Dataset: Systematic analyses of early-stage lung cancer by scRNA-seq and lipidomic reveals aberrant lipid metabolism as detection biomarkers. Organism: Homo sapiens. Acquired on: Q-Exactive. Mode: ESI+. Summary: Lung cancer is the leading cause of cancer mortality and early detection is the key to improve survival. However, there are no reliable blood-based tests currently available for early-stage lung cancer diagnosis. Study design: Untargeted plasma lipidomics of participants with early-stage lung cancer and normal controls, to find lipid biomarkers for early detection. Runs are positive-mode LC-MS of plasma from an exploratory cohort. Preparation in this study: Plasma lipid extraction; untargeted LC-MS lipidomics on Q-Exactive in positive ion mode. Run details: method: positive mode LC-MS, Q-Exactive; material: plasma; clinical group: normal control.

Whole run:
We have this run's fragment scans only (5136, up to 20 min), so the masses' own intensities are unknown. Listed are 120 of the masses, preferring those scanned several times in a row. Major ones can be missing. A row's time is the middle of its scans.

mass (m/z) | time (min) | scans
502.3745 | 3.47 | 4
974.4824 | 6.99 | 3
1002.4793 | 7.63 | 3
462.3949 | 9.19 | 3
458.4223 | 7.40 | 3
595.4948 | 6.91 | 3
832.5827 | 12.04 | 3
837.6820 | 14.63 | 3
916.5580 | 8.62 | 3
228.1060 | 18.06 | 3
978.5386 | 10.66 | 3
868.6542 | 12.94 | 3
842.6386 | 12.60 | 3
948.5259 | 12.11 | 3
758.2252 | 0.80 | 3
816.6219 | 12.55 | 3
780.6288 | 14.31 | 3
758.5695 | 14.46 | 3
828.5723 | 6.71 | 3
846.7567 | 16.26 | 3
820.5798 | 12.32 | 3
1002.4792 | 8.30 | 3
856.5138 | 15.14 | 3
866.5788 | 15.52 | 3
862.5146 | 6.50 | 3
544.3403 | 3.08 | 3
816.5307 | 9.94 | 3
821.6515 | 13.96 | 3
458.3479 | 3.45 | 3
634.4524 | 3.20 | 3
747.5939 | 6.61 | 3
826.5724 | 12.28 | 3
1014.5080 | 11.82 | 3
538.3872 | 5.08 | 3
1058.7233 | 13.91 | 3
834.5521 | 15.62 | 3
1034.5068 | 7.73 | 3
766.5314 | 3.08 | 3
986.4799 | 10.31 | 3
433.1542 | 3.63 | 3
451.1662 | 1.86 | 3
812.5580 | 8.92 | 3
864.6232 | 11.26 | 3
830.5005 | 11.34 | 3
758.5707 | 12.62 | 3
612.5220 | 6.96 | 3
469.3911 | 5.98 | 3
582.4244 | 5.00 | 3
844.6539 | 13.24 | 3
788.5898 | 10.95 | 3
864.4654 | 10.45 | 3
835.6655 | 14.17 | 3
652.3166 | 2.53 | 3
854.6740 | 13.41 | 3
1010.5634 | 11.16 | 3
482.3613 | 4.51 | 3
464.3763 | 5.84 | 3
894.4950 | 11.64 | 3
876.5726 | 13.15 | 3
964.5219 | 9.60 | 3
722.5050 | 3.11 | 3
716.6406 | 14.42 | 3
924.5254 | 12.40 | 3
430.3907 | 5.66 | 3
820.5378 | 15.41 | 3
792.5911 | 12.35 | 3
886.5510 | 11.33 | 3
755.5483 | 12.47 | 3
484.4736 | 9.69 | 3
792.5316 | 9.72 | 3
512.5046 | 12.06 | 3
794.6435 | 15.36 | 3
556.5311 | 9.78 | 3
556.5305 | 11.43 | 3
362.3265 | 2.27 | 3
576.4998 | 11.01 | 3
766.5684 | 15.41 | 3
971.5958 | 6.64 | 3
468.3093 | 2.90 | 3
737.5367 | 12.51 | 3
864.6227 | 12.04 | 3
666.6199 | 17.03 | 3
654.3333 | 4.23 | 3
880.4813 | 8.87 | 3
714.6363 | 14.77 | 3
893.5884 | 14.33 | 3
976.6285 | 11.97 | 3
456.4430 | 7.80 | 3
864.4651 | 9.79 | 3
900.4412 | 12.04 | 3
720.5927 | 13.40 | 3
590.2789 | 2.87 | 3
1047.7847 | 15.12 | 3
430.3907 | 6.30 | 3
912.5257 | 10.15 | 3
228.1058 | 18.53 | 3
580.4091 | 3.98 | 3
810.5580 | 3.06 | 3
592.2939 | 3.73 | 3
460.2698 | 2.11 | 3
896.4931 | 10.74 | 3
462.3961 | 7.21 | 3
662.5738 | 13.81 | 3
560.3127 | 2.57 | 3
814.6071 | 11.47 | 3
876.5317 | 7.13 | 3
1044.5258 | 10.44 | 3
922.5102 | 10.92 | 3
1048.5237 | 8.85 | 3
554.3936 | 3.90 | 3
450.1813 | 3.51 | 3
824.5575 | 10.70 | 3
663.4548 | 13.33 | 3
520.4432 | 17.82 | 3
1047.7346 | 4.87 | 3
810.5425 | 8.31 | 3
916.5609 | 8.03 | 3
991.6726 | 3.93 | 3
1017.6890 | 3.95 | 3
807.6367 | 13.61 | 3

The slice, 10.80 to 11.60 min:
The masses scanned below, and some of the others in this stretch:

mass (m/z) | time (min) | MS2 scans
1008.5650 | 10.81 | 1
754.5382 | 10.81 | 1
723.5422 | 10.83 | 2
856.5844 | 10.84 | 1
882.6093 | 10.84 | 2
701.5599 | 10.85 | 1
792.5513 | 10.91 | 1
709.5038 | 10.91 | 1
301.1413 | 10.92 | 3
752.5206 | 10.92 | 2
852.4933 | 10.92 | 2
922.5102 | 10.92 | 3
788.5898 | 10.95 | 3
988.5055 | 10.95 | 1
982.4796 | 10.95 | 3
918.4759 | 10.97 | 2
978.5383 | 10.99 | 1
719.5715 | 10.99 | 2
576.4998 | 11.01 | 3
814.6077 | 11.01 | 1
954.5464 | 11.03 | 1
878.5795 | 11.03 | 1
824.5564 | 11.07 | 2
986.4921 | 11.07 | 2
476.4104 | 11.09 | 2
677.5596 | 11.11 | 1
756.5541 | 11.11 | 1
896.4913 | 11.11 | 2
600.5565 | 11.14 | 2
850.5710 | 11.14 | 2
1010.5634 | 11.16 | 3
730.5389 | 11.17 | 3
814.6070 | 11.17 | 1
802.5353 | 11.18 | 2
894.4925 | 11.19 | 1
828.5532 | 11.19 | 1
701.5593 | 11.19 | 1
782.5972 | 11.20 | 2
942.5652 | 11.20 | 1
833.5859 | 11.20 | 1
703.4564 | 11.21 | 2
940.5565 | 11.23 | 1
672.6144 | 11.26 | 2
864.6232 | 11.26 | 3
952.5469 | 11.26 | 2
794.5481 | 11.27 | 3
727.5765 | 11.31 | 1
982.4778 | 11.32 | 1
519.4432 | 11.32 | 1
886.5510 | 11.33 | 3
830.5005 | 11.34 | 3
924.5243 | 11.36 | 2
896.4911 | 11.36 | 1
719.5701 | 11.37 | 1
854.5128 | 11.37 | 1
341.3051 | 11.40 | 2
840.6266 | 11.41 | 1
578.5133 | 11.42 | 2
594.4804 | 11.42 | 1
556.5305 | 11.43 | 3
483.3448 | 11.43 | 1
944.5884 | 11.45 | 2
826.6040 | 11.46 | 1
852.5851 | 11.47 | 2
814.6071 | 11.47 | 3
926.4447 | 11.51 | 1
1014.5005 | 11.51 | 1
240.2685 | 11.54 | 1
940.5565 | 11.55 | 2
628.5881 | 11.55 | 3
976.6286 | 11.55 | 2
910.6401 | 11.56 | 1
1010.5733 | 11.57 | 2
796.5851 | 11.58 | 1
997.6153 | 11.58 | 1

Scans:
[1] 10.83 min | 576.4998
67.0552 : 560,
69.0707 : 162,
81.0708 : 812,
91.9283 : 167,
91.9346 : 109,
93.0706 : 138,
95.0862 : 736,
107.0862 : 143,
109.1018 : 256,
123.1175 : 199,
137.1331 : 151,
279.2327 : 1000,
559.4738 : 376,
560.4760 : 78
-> Likely formula C36H62O4 ([M+NH4]+, ion C36H66NO4+). (p = 0.80).
Ranked candidates for C36H62O4 [M+NH4]+:
CCCCCC=CCC=CCCCCCCCC(=O)OC(C=CC=CCCCCCCCC(=O)O)CCCCC, p=0.07
CCCCCC=CCC=CCCCCCCCC(=O)OC(CCCCCCC=CCC=CCCCCC)C(=O)O, p=0.06
none of these, p=0.87
Peaks:
559.4738 C36H63O4+
279.2327 C18H31O2+
137.1331 C10H17+
123.1175 C9H15+
109.1018 C8H13+
107.0862 C8H11+
95.0862 C7H11+
93.0706 C7H9+
81.0708 C6H9+
69.0707 C5H9+
67.0552 C5H7+

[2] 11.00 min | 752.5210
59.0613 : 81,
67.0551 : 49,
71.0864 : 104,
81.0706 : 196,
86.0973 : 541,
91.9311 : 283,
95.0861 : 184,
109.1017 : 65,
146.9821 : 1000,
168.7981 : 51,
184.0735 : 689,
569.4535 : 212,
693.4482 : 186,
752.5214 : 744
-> Likely formula C40H76NO8P ([M+Na]+, ion C40H76NNaO8P+). (p = 0.87).
Peaks:
752.5214 precursor
693.4482 C37H67NaO8P+
146.9821 C2H5NaO4P+
109.1017 C8H13+
95.0861 C7H11+
86.0973 C5H12N+
81.0706 C6H9+
71.0864 C5H11+
67.0551 C5H7+

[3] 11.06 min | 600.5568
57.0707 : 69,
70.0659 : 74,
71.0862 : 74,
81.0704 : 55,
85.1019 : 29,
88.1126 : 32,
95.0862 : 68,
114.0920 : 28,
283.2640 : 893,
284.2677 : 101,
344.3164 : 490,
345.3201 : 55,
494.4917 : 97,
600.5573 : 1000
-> Formula candidates: C36H74NO5+, score 0.53. Assuming C36H74NO5+: fragments: 344.3164 C20H42NO3+, 283.2640 C18H35O2+, 95.0862 C7H11+, 81.0704 C6H9+, 71.0862 C5H11+, 57.0707 C4H9+. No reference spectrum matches.

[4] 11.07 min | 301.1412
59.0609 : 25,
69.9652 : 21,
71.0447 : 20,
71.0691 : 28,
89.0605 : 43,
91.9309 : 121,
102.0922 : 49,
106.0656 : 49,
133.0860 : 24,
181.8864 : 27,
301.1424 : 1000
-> By mass alone: 106.0656 C7H8N+, 89.0605 C4H9O2+, 59.0609 C2H7N2+. No confident formula. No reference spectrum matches.

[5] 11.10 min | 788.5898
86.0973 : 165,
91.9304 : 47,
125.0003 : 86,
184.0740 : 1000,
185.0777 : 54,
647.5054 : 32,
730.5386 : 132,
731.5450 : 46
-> Tentative composition C42H83N3O8P+. (p = 0.67).
Peaks:
730.5386 C40H77NO8P+
86.0973 C5H12N+

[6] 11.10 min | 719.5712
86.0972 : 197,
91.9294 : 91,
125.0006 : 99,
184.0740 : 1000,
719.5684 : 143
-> Likely formula C39H79N2O7P ([M+H]+, ion C39H80N2O7P+). (p = 0.86).
Peaks:
719.5684 precursor
125.0006 C2H6O4P+
86.0972 C5H12N+

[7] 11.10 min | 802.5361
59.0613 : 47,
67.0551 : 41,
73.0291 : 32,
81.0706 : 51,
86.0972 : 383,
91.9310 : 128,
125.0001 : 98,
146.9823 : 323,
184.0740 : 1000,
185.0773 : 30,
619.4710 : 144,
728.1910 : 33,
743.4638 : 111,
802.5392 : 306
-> Tentative composition C44H78NNaO8P+. (p = 0.87). Likely class: Glycerophospholipids.
Peaks:
802.5392 precursor
743.4638 C41H69NaO8P+
146.9823 C2H5NaO4P+
86.0972 C5H12N+
81.0706 C6H9+
67.0551 C5H7+

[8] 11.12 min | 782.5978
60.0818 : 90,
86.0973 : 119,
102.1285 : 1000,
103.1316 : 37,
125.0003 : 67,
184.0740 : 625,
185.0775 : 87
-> By mass alone: 102.1285 C6H16N+, 86.0973 C5H12N+, 60.0818 C3H10N+. No confident formula. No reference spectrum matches.

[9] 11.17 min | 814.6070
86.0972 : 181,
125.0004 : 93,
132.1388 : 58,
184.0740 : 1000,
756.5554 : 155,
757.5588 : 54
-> By mass alone: 132.1388 C7H18NO+, 86.0972 C5H12N+. No confident formula. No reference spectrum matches.

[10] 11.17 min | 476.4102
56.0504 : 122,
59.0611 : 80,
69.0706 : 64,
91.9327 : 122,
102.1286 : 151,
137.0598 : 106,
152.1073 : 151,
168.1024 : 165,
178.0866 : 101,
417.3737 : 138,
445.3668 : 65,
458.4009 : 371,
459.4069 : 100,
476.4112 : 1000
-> Tentatively CCCCCCNC(=O)CCC(C)C1CCC2C3C(O)CC4CC(O)CCC4(C)C3CCC12C or a related isomer (C30H53NO3, [M+H]+). (p = 0.60).
Ranked candidates for C30H53NO3 [M+H]+:
CCCCCCNC(=O)CCC(C)C1CCC2C3C(O)CC4CC(O)CCC4(C)C3CCC12C, p=0.29
CCCCCCNC(=O)CCC(C)C1CCC2C3CC(O)C4CC(O)CCC4(C)C3CCC12C (in silico), p=0.05
none of these, p=0.66
Peaks:
476.4112 precursor
458.4009 C30H52NO2+
417.3737 C28H49O2+
178.0866 C10H12NO2+
168.1024 C9H14NO2+
152.1073 C9H14NO+
137.0598 C8H9O2+
102.1286 C6H16N+
69.0706 C5H9+
56.0504 C3H6N+

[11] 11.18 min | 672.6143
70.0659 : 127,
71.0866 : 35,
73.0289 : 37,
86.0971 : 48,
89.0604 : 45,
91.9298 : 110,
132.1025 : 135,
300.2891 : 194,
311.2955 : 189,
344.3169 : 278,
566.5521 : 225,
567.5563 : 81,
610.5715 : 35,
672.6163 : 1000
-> Likely formula C40H81NO6 ([M+H]+, ion C40H82NO6+). (p = 0.75).
Peaks:
672.6163 precursor
566.5521 C36H72NO3+
344.3169 C20H42NO3+
311.2955 C20H39O2+
132.1025 C6H14NO2+
86.0971 C5H12N+
73.0289 C3H5O2+
71.0866 C5H11+
70.0659 C4H8N+

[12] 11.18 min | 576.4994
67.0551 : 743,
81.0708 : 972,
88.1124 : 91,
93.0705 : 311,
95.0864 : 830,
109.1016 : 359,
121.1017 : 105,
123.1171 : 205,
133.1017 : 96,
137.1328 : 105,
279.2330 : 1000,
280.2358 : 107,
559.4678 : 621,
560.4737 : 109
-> Likely formula C36H62O4 ([M+NH4]+, ion C36H66NO4+). (p = 0.79).
Ranked candidates for C36H62O4 [M+NH4]+:
CCCCCC=CCC=CCCCCCCCC(=O)OC(C=CC=CCCCCCCCC(=O)O)CCCCC, p=0.07
CCCCCC=CCC=CCCCCCCCC(=O)OC(CCCCCCC=CCC=CCCCCC)C(=O)O, p=0.06
none of these, p=0.87
Peaks:
279.2330 C18H31O2+
137.1328 C10H17+
133.1017 C10H13+
123.1171 C9H15+
121.1017 C9H13+
109.1016 C8H13+
95.0864 C7H11+
93.0705 C7H9+
81.0708 C6H9+
67.0551 C5H7+

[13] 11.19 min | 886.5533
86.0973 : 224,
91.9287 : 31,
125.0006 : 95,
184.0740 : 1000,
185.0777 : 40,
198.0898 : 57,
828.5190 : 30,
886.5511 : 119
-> Tentative composition C48H82NNaO10P+. Another ion of the same compound would help confirm this. (p = 0.62).
Peaks:
86.0973 C5H12N+

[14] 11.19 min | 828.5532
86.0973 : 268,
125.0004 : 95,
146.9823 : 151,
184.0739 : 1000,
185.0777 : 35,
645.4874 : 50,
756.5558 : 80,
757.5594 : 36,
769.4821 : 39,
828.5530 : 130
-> Tentative composition C46H80NNaO8P+. (p = 0.85).
Peaks:
828.5530 precursor
146.9823 C2H5NaO4P+
86.0973 C5H12N+

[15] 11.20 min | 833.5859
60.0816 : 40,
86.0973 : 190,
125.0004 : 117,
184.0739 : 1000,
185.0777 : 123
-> Tentatively the lipid PC 40:7 (C48H82NO8P, [M+H]+). The selected precursor is its M+1 isotope peak. (p = 0.60)

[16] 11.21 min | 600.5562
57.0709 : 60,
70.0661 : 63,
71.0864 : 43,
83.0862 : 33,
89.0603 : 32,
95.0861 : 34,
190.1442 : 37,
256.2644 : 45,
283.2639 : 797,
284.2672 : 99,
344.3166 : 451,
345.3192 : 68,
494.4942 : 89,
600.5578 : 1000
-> Formula candidates: C36H74NO5+, score 0.71. Assuming C36H74NO5+: peaks explained: 494.4942 C32H64NO2+, 344.3166 C20H42NO3+, 283.2639 C18H35O2+, 256.2644 C16H34NO+, 190.1442 C9H20NO3+, 95.0861 C7H11+, 83.0862 C6H11+, 71.0864 C5H11+, 57.0709 C4H9+. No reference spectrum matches.

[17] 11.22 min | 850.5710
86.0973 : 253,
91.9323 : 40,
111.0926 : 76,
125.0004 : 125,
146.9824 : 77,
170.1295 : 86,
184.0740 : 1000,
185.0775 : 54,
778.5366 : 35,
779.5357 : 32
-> By mass alone: 111.0926 C6H11N2+, 86.0973 C5H12N+. No confident formula. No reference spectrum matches.

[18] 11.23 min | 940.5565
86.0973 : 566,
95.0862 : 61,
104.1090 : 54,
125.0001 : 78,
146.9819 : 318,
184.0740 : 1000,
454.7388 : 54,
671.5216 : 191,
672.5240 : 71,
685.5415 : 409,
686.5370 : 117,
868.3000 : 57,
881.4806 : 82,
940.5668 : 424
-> By mass alone: 95.0862 C7H11+, 86.0973 C5H12N+. No confident formula. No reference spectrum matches.

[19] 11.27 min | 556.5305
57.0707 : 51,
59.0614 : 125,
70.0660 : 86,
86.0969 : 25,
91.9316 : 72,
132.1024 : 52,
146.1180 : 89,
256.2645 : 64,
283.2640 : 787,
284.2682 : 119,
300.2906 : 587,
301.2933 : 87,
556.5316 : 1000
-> Tentative composition C34H70NO4+. (p = 0.88).
Peaks:
556.5316 precursor
300.2906 C18H38NO2+
283.2640 C18H35O2+
256.2645 C16H34NO+
146.1180 C7H16NO2+
132.1024 C6H14NO2+
70.0660 C4H8N+
57.0707 C4H9+

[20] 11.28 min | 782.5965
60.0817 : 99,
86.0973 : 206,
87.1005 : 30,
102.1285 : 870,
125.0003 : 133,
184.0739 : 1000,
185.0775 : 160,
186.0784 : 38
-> By mass alone: 102.1285 C6H16N+, 86.0973 C5H12N+, 60.0817 C3H10N+. No confident formula. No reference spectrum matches.

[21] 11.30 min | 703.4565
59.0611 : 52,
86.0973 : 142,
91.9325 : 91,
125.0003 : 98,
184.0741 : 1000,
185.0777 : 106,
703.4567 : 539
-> By mass alone: 86.0973 C5H12N+, 59.0611 C2H7N2+. No confident formula. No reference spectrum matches.

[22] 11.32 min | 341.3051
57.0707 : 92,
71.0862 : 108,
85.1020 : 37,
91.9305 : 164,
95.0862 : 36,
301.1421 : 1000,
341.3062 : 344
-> Ion formula C21H41O3+; adduct and structure open. Some main peaks are unassigned, so the spectrum may be mixed.

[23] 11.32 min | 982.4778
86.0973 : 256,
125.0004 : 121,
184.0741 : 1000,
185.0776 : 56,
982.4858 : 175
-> Tentative composition C49H79KNNaO13P+. Another ion of the same compound would help confirm this. (p = 0.52).
Peaks:
982.4858 precursor
86.0973 C5H12N+

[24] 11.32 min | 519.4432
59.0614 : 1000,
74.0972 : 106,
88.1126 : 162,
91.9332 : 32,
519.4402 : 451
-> Tentative composition C31H60NaO4+. Another ion of the same compound would help confirm this. Some main peaks are unassigned, so the spectrum may be mixed.

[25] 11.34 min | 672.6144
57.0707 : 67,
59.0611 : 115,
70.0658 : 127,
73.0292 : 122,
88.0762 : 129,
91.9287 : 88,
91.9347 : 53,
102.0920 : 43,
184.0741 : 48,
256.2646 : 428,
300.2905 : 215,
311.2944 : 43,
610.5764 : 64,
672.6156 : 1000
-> Tentative composition C40H82NO6+. (p = 0.65).
Peaks:
672.6156 precursor
610.5764 C38H76NO4+
311.2944 C20H39O2+
300.2905 C18H38NO2+
256.2646 C16H34NO+
102.0920 C5H12NO+
88.0762 C4H10NO+
73.0292 C3H5O2+
70.0658 C4H8N+
57.0707 C4H9+

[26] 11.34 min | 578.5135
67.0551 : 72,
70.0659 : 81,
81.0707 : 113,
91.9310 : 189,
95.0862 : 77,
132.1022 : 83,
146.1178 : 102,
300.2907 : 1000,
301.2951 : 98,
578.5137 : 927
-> Tentative composition C34H69NNaO4+. Another ion of the same compound would help confirm this. (p = 0.84).
Peaks:
578.5137 precursor
300.2907 C18H38NO2+
146.1178 C7H16NO2+
132.1022 C6H14NO2+
95.0862 C7H11+
81.0707 C6H9+
70.0659 C4H8N+
67.0551 C5H7+

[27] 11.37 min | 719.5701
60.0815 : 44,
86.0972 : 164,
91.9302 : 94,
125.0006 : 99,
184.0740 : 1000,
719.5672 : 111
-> Likely formula C39H79N2O7P ([M+H]+, ion C39H80N2O7P+). (p = 0.86).
Peaks:
719.5672 precursor
125.0006 C2H6O4P+
86.0972 C5H12N+
60.0815 C3H10N+

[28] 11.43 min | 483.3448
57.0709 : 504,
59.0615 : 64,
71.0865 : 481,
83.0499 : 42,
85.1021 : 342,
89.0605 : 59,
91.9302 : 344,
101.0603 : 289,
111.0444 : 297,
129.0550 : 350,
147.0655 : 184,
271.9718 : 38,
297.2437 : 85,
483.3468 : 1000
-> Tentatively 2-O-(8-methylnonyl) 1-O-undecyl benzene-1,2-dicarboxylate, CCCCCCCCCCCOC(=O)c1ccccc1C(=O)OCCCCCCCC(C)C or a related isomer (C29H48O4, [M+Na]+). Another ion of the same compound would help confirm this. (p = 0.51).
Peaks:
483.3468 precursor
147.0655 C6H11O4+
129.0550 C6H9O3+
111.0444 C6H7O2+
101.0603 C5H9O2+
85.1021 C6H13+
83.0499 C5H7O+
71.0865 C5H11+
57.0709 C4H9+

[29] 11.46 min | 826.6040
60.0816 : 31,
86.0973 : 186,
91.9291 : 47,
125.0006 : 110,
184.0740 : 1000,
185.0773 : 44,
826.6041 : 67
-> Tentatively the lipid PC 38:4;O (C46H84NO9P, [M+H]+). This scan alone may not settle the call. (p = 0.54).
Peaks:
826.6041 precursor
125.0006 C2H6O4P+
86.0973 C5H12N+

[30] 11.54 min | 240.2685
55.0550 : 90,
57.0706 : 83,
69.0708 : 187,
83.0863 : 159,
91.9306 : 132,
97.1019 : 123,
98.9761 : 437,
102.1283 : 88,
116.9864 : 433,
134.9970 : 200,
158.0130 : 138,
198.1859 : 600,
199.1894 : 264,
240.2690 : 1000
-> Tentative composition C16H34N+. Possibly formed in the source. Some main peaks are unassigned, so the spectrum may be mixed.

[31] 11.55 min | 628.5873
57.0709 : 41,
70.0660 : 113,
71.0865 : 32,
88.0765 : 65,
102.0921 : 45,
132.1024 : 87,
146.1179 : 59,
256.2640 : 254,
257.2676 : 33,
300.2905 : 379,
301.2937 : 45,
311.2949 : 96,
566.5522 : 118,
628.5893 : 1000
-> Level 4: C38H78NO5+.
Peaks:
628.5893 precursor
566.5522 C36H72NO3+
311.2949 C20H39O2+
300.2905 C18H38NO2+
256.2640 C16H34NO+
146.1179 C7H16NO2+
132.1024 C6H14NO2+
102.0921 C5H12NO+
88.0765 C4H10NO+
71.0865 C5H11+
70.0660 C4H8N+
57.0709 C4H9+

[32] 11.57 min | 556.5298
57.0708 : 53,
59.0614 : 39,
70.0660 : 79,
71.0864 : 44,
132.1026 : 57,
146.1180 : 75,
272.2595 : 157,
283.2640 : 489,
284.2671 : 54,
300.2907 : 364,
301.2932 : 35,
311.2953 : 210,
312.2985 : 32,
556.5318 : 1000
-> Tentative composition C34H70NO4+. (p = 0.88).
Peaks:
556.5318 precursor
311.2953 C20H39O2+
300.2907 C18H38NO2+
283.2640 C18H35O2+
272.2595 C16H34NO2+
146.1180 C7H16NO2+
132.1026 C6H14NO2+
71.0864 C5H11+
70.0660 C4H8N+
57.0708 C4H9+

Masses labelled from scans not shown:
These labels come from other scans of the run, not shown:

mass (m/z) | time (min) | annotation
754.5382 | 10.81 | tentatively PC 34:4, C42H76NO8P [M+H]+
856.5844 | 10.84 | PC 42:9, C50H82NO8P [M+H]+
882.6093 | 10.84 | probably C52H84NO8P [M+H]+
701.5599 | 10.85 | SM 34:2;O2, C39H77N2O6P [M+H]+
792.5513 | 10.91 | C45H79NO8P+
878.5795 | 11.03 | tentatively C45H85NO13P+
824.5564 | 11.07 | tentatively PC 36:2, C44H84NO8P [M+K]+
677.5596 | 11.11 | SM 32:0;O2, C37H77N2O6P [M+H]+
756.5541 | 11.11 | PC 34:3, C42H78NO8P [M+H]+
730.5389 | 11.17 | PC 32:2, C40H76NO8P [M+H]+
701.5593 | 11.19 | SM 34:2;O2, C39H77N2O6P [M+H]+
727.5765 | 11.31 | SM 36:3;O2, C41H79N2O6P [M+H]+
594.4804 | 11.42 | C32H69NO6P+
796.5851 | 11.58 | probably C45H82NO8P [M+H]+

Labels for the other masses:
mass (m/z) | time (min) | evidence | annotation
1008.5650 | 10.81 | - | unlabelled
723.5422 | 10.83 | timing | probably [M+Na]+ of the molecule that gives 701.5599 (SM 34:2;O2)
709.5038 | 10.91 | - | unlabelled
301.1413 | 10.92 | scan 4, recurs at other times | unlabelled (perhaps background, or a peak's tail)
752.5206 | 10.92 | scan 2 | probably C40H76NO8P [M+Na]+
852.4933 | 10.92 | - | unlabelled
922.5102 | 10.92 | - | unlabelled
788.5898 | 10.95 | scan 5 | tentatively C42H83N3O8P+
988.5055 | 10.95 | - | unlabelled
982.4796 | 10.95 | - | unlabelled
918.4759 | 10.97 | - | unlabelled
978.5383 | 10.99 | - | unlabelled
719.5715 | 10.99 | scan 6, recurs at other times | probably C39H79N2O7P [M+H]+ (perhaps background, or a peak's tail)
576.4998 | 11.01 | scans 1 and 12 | probably C36H62O4 [M+NH4]+
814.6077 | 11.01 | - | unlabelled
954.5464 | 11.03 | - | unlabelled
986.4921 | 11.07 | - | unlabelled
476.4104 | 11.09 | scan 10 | tentatively CCCCCCNC(=O)CCC(C)C1CCC2C3C(O)CC4CC(O)CCC4(C)C3CCC12C or an isomer, C30H53NO3 [M+H]+
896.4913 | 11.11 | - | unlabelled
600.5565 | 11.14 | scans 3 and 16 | unlabelled
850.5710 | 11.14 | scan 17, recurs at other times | unlabelled (perhaps background, or a peak's tail)
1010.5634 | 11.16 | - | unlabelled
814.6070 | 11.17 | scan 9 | unlabelled
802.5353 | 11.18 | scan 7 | tentatively C44H78NNaO8P+
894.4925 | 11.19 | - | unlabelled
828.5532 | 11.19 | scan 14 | tentatively C46H80NNaO8P+
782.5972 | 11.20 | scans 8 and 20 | unlabelled
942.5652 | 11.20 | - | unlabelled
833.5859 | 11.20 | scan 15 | perhaps an isotope peak of C48H83NO8P+
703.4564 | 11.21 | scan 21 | unlabelled
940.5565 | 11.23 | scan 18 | unlabelled
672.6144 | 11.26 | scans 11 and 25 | probably C40H81NO6 [M+H]+
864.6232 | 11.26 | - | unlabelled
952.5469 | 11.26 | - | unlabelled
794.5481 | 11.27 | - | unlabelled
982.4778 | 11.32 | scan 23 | tentatively C49H79KNNaO13P+
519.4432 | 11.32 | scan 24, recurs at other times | tentatively C31H60NaO4+ (the spectrum may be mixed) (perhaps background, or a peak's tail)
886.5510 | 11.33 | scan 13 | tentatively C48H82NNaO10P+
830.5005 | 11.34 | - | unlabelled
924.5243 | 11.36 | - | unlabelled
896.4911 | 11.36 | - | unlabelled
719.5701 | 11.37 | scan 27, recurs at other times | probably C39H79N2O7P [M+H]+ (perhaps background, or a peak's tail)
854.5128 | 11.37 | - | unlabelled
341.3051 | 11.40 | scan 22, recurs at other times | probably C21H41O3+ (the spectrum may be mixed) (perhaps background, or a peak's tail)
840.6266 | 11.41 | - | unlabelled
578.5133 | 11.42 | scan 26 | tentatively C34H69NNaO4+
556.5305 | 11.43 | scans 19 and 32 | tentatively C34H70NO4+
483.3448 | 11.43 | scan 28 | tentatively 2-O-(8-methylnonyl) 1-O-undecyl benzene-1,2-dicarboxylate or an isomer, C29H48O4 [M+Na]+, usually a lab contaminant
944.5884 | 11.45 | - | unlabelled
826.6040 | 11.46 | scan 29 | tentatively PC 38:4;O, C46H84NO9P [M+H]+
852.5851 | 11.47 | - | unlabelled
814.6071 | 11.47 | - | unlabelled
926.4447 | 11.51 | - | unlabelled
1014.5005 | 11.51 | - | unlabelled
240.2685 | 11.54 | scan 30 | tentatively C16H34N+ (the spectrum may be mixed)
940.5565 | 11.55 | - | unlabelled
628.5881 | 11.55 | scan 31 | C38H78NO5+
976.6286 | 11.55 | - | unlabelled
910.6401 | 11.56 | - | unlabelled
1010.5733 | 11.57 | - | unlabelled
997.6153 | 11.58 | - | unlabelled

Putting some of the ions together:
- At 10.85 min, 2 masses probably come from one molecule, SM 34:2;O2 (C39H77N2O6P): 701.5599 [M+H]+ and 723.5422 [M+Na]+.